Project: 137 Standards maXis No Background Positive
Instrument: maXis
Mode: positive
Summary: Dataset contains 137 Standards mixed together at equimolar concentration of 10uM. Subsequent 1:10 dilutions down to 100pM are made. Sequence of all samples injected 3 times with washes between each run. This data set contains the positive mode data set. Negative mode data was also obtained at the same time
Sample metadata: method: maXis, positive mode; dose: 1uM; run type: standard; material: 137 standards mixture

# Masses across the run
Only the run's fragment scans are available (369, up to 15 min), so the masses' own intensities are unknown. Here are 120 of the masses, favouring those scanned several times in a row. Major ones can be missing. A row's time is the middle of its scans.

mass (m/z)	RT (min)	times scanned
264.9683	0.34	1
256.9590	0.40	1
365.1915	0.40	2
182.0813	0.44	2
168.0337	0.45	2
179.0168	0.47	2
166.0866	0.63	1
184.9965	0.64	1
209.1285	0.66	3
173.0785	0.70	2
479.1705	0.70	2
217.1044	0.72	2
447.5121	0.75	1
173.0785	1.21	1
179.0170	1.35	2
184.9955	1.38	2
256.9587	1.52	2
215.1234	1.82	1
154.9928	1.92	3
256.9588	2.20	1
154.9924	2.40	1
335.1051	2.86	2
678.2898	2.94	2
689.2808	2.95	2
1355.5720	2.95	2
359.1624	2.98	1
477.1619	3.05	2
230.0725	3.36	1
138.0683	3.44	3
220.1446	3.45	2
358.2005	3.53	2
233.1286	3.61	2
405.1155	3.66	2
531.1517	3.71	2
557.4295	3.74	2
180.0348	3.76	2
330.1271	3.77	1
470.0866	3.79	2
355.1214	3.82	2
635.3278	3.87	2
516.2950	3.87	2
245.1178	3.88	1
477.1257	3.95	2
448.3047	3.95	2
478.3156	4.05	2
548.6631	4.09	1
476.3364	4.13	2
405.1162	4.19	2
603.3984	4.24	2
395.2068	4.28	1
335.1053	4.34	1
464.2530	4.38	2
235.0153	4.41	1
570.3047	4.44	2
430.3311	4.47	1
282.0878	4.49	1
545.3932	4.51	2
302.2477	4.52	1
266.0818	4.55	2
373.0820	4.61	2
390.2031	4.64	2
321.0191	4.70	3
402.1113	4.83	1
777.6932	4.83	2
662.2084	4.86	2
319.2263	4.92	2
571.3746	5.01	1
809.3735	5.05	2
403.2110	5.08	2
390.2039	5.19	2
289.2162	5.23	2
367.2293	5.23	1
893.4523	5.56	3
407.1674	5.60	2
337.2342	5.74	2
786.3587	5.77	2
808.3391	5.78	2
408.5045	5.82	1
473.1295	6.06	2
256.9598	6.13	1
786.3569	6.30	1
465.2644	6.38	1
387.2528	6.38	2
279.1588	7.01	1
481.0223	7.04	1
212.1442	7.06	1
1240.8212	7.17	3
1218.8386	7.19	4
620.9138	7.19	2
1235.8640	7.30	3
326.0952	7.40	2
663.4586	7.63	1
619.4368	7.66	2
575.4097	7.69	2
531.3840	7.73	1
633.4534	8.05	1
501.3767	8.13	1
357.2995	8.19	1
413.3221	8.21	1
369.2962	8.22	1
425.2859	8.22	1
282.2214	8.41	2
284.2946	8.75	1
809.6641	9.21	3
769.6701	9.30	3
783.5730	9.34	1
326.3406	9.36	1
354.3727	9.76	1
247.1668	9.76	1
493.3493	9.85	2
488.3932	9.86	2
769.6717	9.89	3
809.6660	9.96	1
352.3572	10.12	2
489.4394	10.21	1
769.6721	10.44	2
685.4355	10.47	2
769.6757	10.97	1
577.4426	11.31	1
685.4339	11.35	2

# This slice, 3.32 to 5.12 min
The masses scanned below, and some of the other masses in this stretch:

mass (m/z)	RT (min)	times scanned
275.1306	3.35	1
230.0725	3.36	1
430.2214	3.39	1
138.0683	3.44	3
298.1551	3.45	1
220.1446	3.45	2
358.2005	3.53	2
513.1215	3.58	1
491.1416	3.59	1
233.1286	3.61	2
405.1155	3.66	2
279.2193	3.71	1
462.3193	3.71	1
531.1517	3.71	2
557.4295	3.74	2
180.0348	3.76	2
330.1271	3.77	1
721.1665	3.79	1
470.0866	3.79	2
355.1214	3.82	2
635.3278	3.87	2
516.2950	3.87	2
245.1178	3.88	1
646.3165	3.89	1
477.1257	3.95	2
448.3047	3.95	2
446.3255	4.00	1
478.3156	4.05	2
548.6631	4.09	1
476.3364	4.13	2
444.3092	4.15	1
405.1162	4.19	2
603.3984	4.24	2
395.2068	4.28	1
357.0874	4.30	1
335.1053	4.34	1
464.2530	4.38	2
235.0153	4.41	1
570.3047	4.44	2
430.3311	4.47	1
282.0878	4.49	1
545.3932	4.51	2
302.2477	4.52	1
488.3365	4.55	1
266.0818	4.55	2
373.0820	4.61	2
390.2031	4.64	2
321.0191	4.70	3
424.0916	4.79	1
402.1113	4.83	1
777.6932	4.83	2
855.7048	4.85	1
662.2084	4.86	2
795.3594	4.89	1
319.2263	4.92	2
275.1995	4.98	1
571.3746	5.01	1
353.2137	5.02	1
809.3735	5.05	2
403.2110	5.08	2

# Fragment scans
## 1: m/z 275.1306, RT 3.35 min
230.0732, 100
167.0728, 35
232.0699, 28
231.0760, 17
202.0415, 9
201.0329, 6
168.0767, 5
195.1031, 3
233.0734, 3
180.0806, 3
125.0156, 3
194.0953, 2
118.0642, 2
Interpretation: Likely chlorpheniramine, CN(C)CCC(c1ccc(Cl)cc1)c1ccccn1 (C16H19ClN2, [M+H]+). (p = 0.88). Likely class: Pyridines and derivatives.
Fragment ions: 230.0732: C14H13ClN+ | 202.0415: C12H9ClN+ | 167.0728: C12H9N+•
Structure candidates for C16H19ClN2 [M+H]+, most likely first: chlorpheniramine, CN(C)CCC(c1ccc(Cl)cc1)c1ccccn1 0.88 | something else 0.12

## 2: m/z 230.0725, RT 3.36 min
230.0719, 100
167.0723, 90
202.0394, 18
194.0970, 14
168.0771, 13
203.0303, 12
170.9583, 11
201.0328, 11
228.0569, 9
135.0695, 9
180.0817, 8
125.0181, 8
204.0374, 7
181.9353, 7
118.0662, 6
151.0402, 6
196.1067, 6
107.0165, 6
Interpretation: Ion formula C14H13ClN+; adduct and structure open. A better scan would help confirm this. (p = 0.98).
Fragment ions: 230.0719: C14H13ClN+ precursor | 201.0328: C12H8ClN+• | 194.0970: C14H12N+ | 167.0723: C12H9N+•
Structure candidates for C14H14ClNO [M+H-H2O]+, most likely first: 3-(4-chlorophenyl)-3-pyridin-2-ylpropan-1-ol, OCCC(c1ccc(Cl)cc1)c1ccccn1 0.17 | something else 0.83

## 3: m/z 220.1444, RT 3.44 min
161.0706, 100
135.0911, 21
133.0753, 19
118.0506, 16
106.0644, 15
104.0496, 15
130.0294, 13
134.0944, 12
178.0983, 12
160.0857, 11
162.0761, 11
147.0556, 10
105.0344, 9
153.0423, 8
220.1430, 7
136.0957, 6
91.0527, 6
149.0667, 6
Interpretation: Ion formula probably C12H18N3O+. This spectrum alone may not be enough to confirm it. (p = 0.79).
Fragment ions: 220.1430: C12H18N3O+ precursor | 161.0706: C9H9N2O+ | 160.0857: C9H10N3+ | 147.0556: C8H7N2O+ | 135.0911: C8H11N2+ | 133.0753: C8H9N2+ | 106.0644: C7H8N+ | 104.0496: C7H6N+
Structure candidates for C12H17N3O [M+H]+, most likely first: 4-[(methylhydrazinylidene)methyl]-N-propan-2-ylbenzamide, CNN=Cc1ccc(C(=O)NC(C)C)cc1 0.35 | something else 0.65

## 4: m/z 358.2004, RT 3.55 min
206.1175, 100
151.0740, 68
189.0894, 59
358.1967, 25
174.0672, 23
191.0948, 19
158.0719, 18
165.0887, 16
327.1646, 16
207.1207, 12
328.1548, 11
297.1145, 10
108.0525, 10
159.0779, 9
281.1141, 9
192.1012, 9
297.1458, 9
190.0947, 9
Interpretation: Ion formula C21H28NO4+; adduct and structure open.

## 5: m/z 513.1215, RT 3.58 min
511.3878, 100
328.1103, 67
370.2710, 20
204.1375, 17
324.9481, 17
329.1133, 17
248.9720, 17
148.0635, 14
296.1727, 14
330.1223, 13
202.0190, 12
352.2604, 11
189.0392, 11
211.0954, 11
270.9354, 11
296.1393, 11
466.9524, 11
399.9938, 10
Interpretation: Ion formula probably C22H26N4NaO5S2+. This ion alone may not settle the call.

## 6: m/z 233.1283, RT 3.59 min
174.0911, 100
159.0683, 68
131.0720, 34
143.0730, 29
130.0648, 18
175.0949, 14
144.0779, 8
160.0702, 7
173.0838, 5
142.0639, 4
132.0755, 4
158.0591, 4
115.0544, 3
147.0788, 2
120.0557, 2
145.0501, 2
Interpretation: Tentatively Melatonin, COc1ccc2[nH]cc(CCNC(C)=O)c2c1 or a related isomer (C13H16N2O2, [M+H]+). (p = 0.58). Likely class: Indoles and derivatives.
Fragment ions: 174.0911: C11H12NO+ | 159.0683: C10H9NO+• | 143.0730: C10H9N+• | 142.0639: C10H8N+ | 131.0720: C9H9N+• | 130.0648: C9H8N+
Structure candidates for C13H16N2O2 [M+H]+, most likely first: Melatonin, COc1ccc2[nH]cc(CCNC(C)=O)c2c1 0.37 | something else 0.63

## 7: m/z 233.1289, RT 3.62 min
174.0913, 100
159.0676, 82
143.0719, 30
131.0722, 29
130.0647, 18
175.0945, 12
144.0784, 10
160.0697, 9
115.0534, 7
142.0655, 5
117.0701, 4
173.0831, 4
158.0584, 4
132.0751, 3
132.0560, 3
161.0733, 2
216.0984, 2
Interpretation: Tentatively Melatonin, COc1ccc2[nH]cc(CCNC(C)=O)c2c1 or a related isomer (C13H16N2O2, [M+H]+). (p = 0.58). Likely class: Indoles and derivatives.
Fragment ions: 174.0913: C11H12NO+ | 159.0676: C10H9NO+• | 143.0719: C10H9N+• | 142.0655: C10H8N+ | 131.0722: C9H9N+• | 130.0647: C9H8N+ | 117.0701: C9H9+ | 115.0534: C9H7+
Structure candidates for C13H16N2O2 [M+H]+, most likely first: Melatonin, COc1ccc2[nH]cc(CCNC(C)=O)c2c1 0.37 | something else 0.63

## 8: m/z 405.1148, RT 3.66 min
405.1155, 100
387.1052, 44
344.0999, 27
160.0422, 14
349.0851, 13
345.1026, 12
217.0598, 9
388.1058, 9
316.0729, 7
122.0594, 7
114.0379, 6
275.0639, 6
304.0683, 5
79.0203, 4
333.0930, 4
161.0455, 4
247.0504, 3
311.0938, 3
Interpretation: Tosufloxacin, NC1CCN(c2nc3c(cc2F)c(=O)c(C(=O)O)cn3-c2ccc(F)cc2F)C1; C19H15F3N4O3, [M+H]+. No standard was run. (p = 0.90). Likely class: Diazanaphthalenes. A better scan would help confirm this.
Fragment ions: 405.1155: C19H16F3N4O3+ precursor | 387.1052: C19H14F3N4O2+ | 344.0999: C18H13F3N3O+ | 333.0930: C19H11F2N4+ | 275.0639: C11H10F3N2O3+ | 217.0598: C11H9N2O3+ | 160.0422: C9H5FN2+• | 122.0594: C7H8NO+
Structure candidates for C19H15F3N4O3 [M+H]+, most likely first: Tosufloxacin, NC1CCN(c2nc3c(cc2F)c(=O)c(C(=O)O)cn3-c2ccc(F)cc2F)C1 0.90 | something else 0.10

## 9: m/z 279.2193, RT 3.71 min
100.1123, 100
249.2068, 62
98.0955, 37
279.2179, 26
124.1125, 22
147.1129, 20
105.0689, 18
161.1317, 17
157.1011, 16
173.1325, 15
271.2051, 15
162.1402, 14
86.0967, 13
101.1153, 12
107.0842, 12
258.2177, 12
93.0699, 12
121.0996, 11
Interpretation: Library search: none. No confident formula. Fragments with one fitting formula: 100.1123 C6H14N+, 86.0967 C5H12N+.

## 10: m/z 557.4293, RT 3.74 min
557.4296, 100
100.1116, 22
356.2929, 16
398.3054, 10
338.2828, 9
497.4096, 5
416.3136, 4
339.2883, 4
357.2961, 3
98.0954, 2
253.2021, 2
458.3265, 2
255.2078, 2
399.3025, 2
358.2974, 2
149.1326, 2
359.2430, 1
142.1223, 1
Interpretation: Tentatively Vecuronium, CC(=O)OC1CC2CCC3C(CCC4(C)C3CC([N+]3(C)CCCCC3)C4OC(C)=O)C2(C)CC1N1CCCCC1 (C34H57N2O4, [M]+). (p = 0.61). Likely class: Steroids and steroid derivatives.
Fragment ions: 557.4296: C34H57N2O4+ precursor | 497.4096: C32H53N2O2+ | 458.3265: C28H44NO4+ | 398.3054: C26H40NO2+ | 356.2929: C24H38NO+ | 338.2828: C24H36N+ | 149.1326: C11H17+ | 142.1223: C8H16NO+ | 100.1116: C6H14N+ | 98.0954: C6H12N+
Structure candidates, most likely first: Vecuronium, CC(=O)OC1CC2CCC3C(CCC4(C)C3CC([N+]3(C)CCCCC3)C4OC(C)=O)C2(C)CC1N1CCCCC1 as [M]+ 0.61 | CC(=O)OC1CC2CCC3C(CCC4(C)C3CC(N3CCCCCC3)C4OC(C)=O)C2(C)CC1N1CCCCC1 as [M+H]+ 0.08 | something else 0.31

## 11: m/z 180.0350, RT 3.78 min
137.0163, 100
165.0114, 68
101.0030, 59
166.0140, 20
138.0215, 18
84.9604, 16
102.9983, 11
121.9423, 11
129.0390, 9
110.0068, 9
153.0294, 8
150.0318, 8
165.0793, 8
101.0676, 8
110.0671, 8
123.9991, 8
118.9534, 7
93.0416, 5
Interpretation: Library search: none. No confident formula.

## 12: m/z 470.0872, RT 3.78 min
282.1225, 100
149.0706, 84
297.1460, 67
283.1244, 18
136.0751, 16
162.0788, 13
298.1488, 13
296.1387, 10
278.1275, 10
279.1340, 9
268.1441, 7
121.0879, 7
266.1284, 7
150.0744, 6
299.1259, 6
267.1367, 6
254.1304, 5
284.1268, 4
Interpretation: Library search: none. Formula candidates: C20H22Cl2N3O6+, score 0.10. Fragments with one fitting formula: 136.0751 C8H10NO+. Often a marker: 136.0751 (tyrosine immonium); isomers are possible.

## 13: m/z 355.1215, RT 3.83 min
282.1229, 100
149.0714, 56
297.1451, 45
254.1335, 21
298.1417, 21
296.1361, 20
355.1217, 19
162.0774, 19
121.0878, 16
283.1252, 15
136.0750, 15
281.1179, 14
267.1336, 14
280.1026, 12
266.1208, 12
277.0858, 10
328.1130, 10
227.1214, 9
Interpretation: Reads as metal adduct ion. (p = 0.50)

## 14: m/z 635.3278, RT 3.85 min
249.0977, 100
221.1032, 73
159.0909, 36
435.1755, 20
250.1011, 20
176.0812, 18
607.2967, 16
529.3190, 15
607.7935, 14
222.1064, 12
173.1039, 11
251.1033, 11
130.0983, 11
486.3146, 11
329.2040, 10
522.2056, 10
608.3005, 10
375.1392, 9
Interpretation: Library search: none. No confident formula. Mass differences fit C2H4 to 607.2967. Fragments with one fitting formula: 159.0909 C10H11N2+. Often a marker: 159.0909 (tryptophan immonium); isomers are possible.

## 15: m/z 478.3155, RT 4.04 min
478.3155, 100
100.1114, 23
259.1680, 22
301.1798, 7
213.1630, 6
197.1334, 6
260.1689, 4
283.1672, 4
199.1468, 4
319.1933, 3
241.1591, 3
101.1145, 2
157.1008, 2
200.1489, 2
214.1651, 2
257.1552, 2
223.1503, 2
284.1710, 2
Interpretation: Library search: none. No confident formula. Fragments with one fitting formula: 157.1008 C12H13+, 100.1114 C6H14N+.

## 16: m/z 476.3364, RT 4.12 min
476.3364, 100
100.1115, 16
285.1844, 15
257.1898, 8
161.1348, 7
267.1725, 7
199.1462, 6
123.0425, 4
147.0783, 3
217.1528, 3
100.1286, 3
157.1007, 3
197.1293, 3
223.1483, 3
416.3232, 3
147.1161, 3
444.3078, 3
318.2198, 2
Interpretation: Ion formula probably C28H46NO5+.

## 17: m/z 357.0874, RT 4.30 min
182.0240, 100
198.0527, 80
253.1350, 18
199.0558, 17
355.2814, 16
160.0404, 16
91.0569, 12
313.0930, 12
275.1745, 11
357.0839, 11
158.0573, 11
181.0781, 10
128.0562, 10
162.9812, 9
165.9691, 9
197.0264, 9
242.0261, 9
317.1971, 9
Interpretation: Tentatively Penicillin G, CC1(C)SC2C(NC(=O)Cc3ccccc3)C(=O)N2C1C(=O)O or a related isomer (C16H18N2O4S, [M+Na]+). (p = 0.58). Likely class: Peptidomimetics.
Fragment ions: 357.0839: C16H18N2NaO4S+ precursor | 242.0261: C13H8NO2S+ | 198.0527: C10H9NNaO2+ | 197.0264: C9H9O3S+ | 181.0781: C9H13N2S+ | 160.0404: C4H11NNaO2S+ | 158.0573: C8H9NNaO+ | 91.0569: C4H11S+

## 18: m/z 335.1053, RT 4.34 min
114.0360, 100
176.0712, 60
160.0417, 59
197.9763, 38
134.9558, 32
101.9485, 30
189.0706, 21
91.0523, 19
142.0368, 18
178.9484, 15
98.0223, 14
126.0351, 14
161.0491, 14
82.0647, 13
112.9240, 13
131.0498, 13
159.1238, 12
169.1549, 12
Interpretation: Elutes with scan 17, and the two masses fit one molecule, C16H18N2O4S, as [M+Na]+ there and [M+H]+ here. Tentatively Penicillin G, CC1(C)SC2C(NC(=O)Cc3ccccc3)C(=O)N2C1C(=O)O or a related isomer (C16H18N2O4S, [M+H]+).

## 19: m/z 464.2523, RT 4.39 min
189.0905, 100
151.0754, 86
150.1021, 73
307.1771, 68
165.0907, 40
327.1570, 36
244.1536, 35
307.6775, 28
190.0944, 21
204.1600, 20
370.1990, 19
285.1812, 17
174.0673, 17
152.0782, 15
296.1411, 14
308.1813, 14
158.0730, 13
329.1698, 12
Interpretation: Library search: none. No confident formula. Fragments with one fitting formula: 151.0754 C9H11O2+, 150.1021 C8H12N3+.

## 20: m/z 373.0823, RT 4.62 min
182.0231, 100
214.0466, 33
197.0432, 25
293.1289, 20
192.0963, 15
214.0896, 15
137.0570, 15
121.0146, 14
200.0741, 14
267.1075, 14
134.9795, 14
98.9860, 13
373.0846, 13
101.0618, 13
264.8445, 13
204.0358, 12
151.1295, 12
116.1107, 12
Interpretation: Tentatively penicillin v, CC1(C)SC2C(NC(=O)COc3ccccc3)C(=O)N2C1C(=O)O or a related isomer (C16H18N2O5S, [M+Na]+).

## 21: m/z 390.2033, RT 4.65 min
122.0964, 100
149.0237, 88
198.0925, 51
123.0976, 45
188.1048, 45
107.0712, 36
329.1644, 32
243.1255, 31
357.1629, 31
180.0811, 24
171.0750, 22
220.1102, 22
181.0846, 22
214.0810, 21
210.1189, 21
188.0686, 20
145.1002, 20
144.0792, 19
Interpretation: Tentatively Propiverine, CCCOC(C(=O)OC1CCN(C)CC1)(c1ccccc1)c1ccccc1 (C23H29NO3, [M+Na]+).

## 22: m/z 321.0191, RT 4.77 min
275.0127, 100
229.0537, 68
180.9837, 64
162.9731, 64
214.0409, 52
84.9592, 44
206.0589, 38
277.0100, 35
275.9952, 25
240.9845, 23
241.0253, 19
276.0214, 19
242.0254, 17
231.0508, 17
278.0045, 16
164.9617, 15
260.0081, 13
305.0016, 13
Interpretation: Tentatively lorazepam, O=C1Nc2ccc(Cl)cc2C(c2ccccc2Cl)=NC1O (C15H10Cl2N2O2, [M+H]+).

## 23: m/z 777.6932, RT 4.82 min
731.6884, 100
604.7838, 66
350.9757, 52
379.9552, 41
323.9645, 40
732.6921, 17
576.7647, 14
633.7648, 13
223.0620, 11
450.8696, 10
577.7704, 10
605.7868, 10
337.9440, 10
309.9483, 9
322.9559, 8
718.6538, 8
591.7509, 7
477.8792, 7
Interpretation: Ion formula C47H94NaO6+; adduct and structure open. Much of the strong signal is not assigned to this ion.

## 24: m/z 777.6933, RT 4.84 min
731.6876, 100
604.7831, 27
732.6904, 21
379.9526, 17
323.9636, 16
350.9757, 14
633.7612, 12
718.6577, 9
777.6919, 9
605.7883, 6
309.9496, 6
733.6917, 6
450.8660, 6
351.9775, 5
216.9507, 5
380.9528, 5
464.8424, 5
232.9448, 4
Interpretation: Ion formula C47H94NaO6+; adduct and structure open.

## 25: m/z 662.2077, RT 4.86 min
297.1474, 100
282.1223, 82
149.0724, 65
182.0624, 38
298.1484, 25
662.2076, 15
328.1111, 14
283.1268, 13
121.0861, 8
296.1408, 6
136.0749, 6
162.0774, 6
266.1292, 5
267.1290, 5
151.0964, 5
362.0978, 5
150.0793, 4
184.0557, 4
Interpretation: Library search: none. No confident formula. Fragments with one fitting formula: 162.0774 C7H8N5+, 121.0861 C5H13O3+.

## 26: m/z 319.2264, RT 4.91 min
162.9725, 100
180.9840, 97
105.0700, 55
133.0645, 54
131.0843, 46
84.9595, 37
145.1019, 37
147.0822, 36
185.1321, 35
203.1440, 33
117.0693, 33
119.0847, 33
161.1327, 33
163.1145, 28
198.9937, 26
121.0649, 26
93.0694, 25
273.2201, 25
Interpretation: Ion C20H31O3+, likely [M+H]+ of C20H30O3; structure open.

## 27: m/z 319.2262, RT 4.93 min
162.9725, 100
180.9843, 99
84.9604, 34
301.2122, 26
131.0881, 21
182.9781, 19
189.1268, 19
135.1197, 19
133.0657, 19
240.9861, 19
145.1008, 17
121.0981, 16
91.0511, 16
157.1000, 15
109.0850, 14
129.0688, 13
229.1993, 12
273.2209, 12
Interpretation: Ion C20H31O3+, likely [M+H]+ of C20H30O3; structure open. Much of the strong signal is not assigned to this ion.

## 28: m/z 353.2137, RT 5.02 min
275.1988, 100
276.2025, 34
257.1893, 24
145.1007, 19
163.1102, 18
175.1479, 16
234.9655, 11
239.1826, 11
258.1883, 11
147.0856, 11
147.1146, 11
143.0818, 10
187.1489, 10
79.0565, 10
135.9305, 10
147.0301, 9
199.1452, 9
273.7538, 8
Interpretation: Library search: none. No confident formula. Fragments with one fitting formula: 145.1007 C11H13+.

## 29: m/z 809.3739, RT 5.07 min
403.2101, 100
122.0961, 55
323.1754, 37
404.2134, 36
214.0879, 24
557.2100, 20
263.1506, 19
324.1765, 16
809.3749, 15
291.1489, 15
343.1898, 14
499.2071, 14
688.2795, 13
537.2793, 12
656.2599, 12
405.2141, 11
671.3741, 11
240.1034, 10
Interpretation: Ion C45H53N4O10+, likely [M+H]+ of C45H52N4O10; structure open. A better scan would help confirm this. (p = 0.75).
Fragment ions: 809.3749: C45H53N4O10+ precursor | 656.2599: C36H38N3O9+ | 499.2071: C26H31N2O8+ | 403.2101: C23H31O6+ | 343.1898: C21H27O4+ | 323.1754: C20H23N2O2+ | 291.1489: C19H19N2O+ | 263.1506: C13H19N4O2+ | 122.0961: C8H12N+
Structure candidates for C45H52N4O10 [M+H]+, most likely first: CCC1=CC2CN(C1)Cc1c([nH]c3ccccc13)C(C(=O)OC)(c1cc3c(cc1OC)N(C)C1C(O)(C(=O)OC)C(OC(C)=O)C4(CC(=O)O)C=CCN5CCC31C54)C2 (in silico) 0.12 | something else 0.88

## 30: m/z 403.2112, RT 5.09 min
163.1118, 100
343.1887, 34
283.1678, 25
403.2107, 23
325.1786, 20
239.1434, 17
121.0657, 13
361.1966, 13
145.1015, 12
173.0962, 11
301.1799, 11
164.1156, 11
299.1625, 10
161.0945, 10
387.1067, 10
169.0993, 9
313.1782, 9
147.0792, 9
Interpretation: Ion C23H31O6+, likely [M+H]+ of C23H30O6; structure open. (p = 0.93). Likely class: Steroids and steroid derivatives.
Fragment ions: 403.2107: C23H31O6+ precursor | 343.1887: C21H27O4+ | 325.1786: C21H25O3+ | 313.1782: C20H25O3+ | 301.1799: C19H25O3+ | 283.1678: C19H23O2+ | 239.1434: C17H19O+ | 173.0962: C12H13O+ | 163.1118: C11H15O+ | 147.0792: C10H11O+ | 145.1015: C11H13+

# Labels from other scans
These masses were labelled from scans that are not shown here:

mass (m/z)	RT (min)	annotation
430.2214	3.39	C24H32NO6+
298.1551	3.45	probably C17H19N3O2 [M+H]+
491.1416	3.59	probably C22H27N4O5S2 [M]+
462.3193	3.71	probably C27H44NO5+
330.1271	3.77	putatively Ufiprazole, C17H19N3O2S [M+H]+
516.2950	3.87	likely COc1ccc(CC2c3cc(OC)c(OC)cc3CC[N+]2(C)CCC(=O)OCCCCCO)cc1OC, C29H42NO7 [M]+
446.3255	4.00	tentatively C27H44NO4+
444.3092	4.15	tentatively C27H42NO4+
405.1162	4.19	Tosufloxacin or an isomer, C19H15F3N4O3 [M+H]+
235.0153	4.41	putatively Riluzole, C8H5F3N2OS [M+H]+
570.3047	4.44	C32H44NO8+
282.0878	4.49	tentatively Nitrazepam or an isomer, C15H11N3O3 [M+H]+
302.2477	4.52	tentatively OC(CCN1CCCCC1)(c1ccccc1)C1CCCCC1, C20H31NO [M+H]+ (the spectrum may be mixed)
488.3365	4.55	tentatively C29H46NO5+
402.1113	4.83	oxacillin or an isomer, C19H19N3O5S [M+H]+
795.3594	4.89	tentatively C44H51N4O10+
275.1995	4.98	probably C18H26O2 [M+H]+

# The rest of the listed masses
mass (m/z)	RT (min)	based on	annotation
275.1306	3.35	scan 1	likely chlorpheniramine, C16H19ClN2 [M+H]+
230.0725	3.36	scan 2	probably C14H13ClN+
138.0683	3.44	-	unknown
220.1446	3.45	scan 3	tentatively C12H18N3O+
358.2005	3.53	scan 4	probably C21H28NO4+
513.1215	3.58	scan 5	tentatively C22H26N4NaO5S2+
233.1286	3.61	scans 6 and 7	tentatively Melatonin or an isomer, C13H16N2O2 [M+H]+
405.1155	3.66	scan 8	likely Tosufloxacin, C19H15F3N4O3 [M+H]+
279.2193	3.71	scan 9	unknown
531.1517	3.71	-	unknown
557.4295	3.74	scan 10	tentatively Vecuronium, C34H57N2O4 [M]+
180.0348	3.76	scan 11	unknown
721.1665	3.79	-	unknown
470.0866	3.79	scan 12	unknown
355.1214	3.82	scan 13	probably a metal adduct ion
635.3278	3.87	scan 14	unknown
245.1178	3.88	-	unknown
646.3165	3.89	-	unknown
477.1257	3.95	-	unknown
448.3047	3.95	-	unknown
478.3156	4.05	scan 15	unknown
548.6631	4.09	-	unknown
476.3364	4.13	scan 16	tentatively C28H46NO5+
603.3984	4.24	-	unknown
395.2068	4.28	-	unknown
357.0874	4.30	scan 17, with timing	probably [M+Na]+ of the molecule that gives 335.1053 (tentatively Penicillin G or an isomer)
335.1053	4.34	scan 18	tentatively Penicillin G or an isomer, C16H18N2O4S [M+H]+
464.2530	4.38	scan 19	unknown
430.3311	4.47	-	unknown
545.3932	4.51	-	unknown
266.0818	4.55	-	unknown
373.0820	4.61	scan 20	tentatively penicillin v or an isomer, C16H18N2O5S [M+Na]+
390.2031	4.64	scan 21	tentatively Propiverine, C23H29NO3 [M+Na]+
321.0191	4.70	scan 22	tentatively lorazepam, C15H10Cl2N2O2 [M+H]+
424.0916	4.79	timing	probably [M+Na]+ of the molecule that gives 402.1113 (oxacillin or an isomer)
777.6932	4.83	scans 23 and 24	probably C47H94NaO6+ (the spectrum may be mixed)
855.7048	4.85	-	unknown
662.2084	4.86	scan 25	unknown
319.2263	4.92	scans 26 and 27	probably C20H30O3 [M+H]+
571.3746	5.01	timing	probably [2M+Na]+ of the molecule that gives 275.1995 (C18H26O2)
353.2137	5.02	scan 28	unknown
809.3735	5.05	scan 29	probably C45H52N4O10 [M+H]+
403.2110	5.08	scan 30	probably C23H30O6 [M+H]+

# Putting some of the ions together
- At 4.34 min, 2 masses probably come from one molecule, tentatively Penicillin G or an isomer (C16H18N2O4S): 335.1053 [M+H]+ and 357.0874 [M+Na]+.
- At 4.83 min, 2 masses probably come from one molecule, oxacillin or an isomer (C19H19N3O5S): 402.1113 [M+H]+ and 424.0916 [M+Na]+.
- At 4.98 min, 2 masses probably come from one molecule, C18H26O2: 275.1995 [M+H]+ and 571.3746 [2M+Na]+.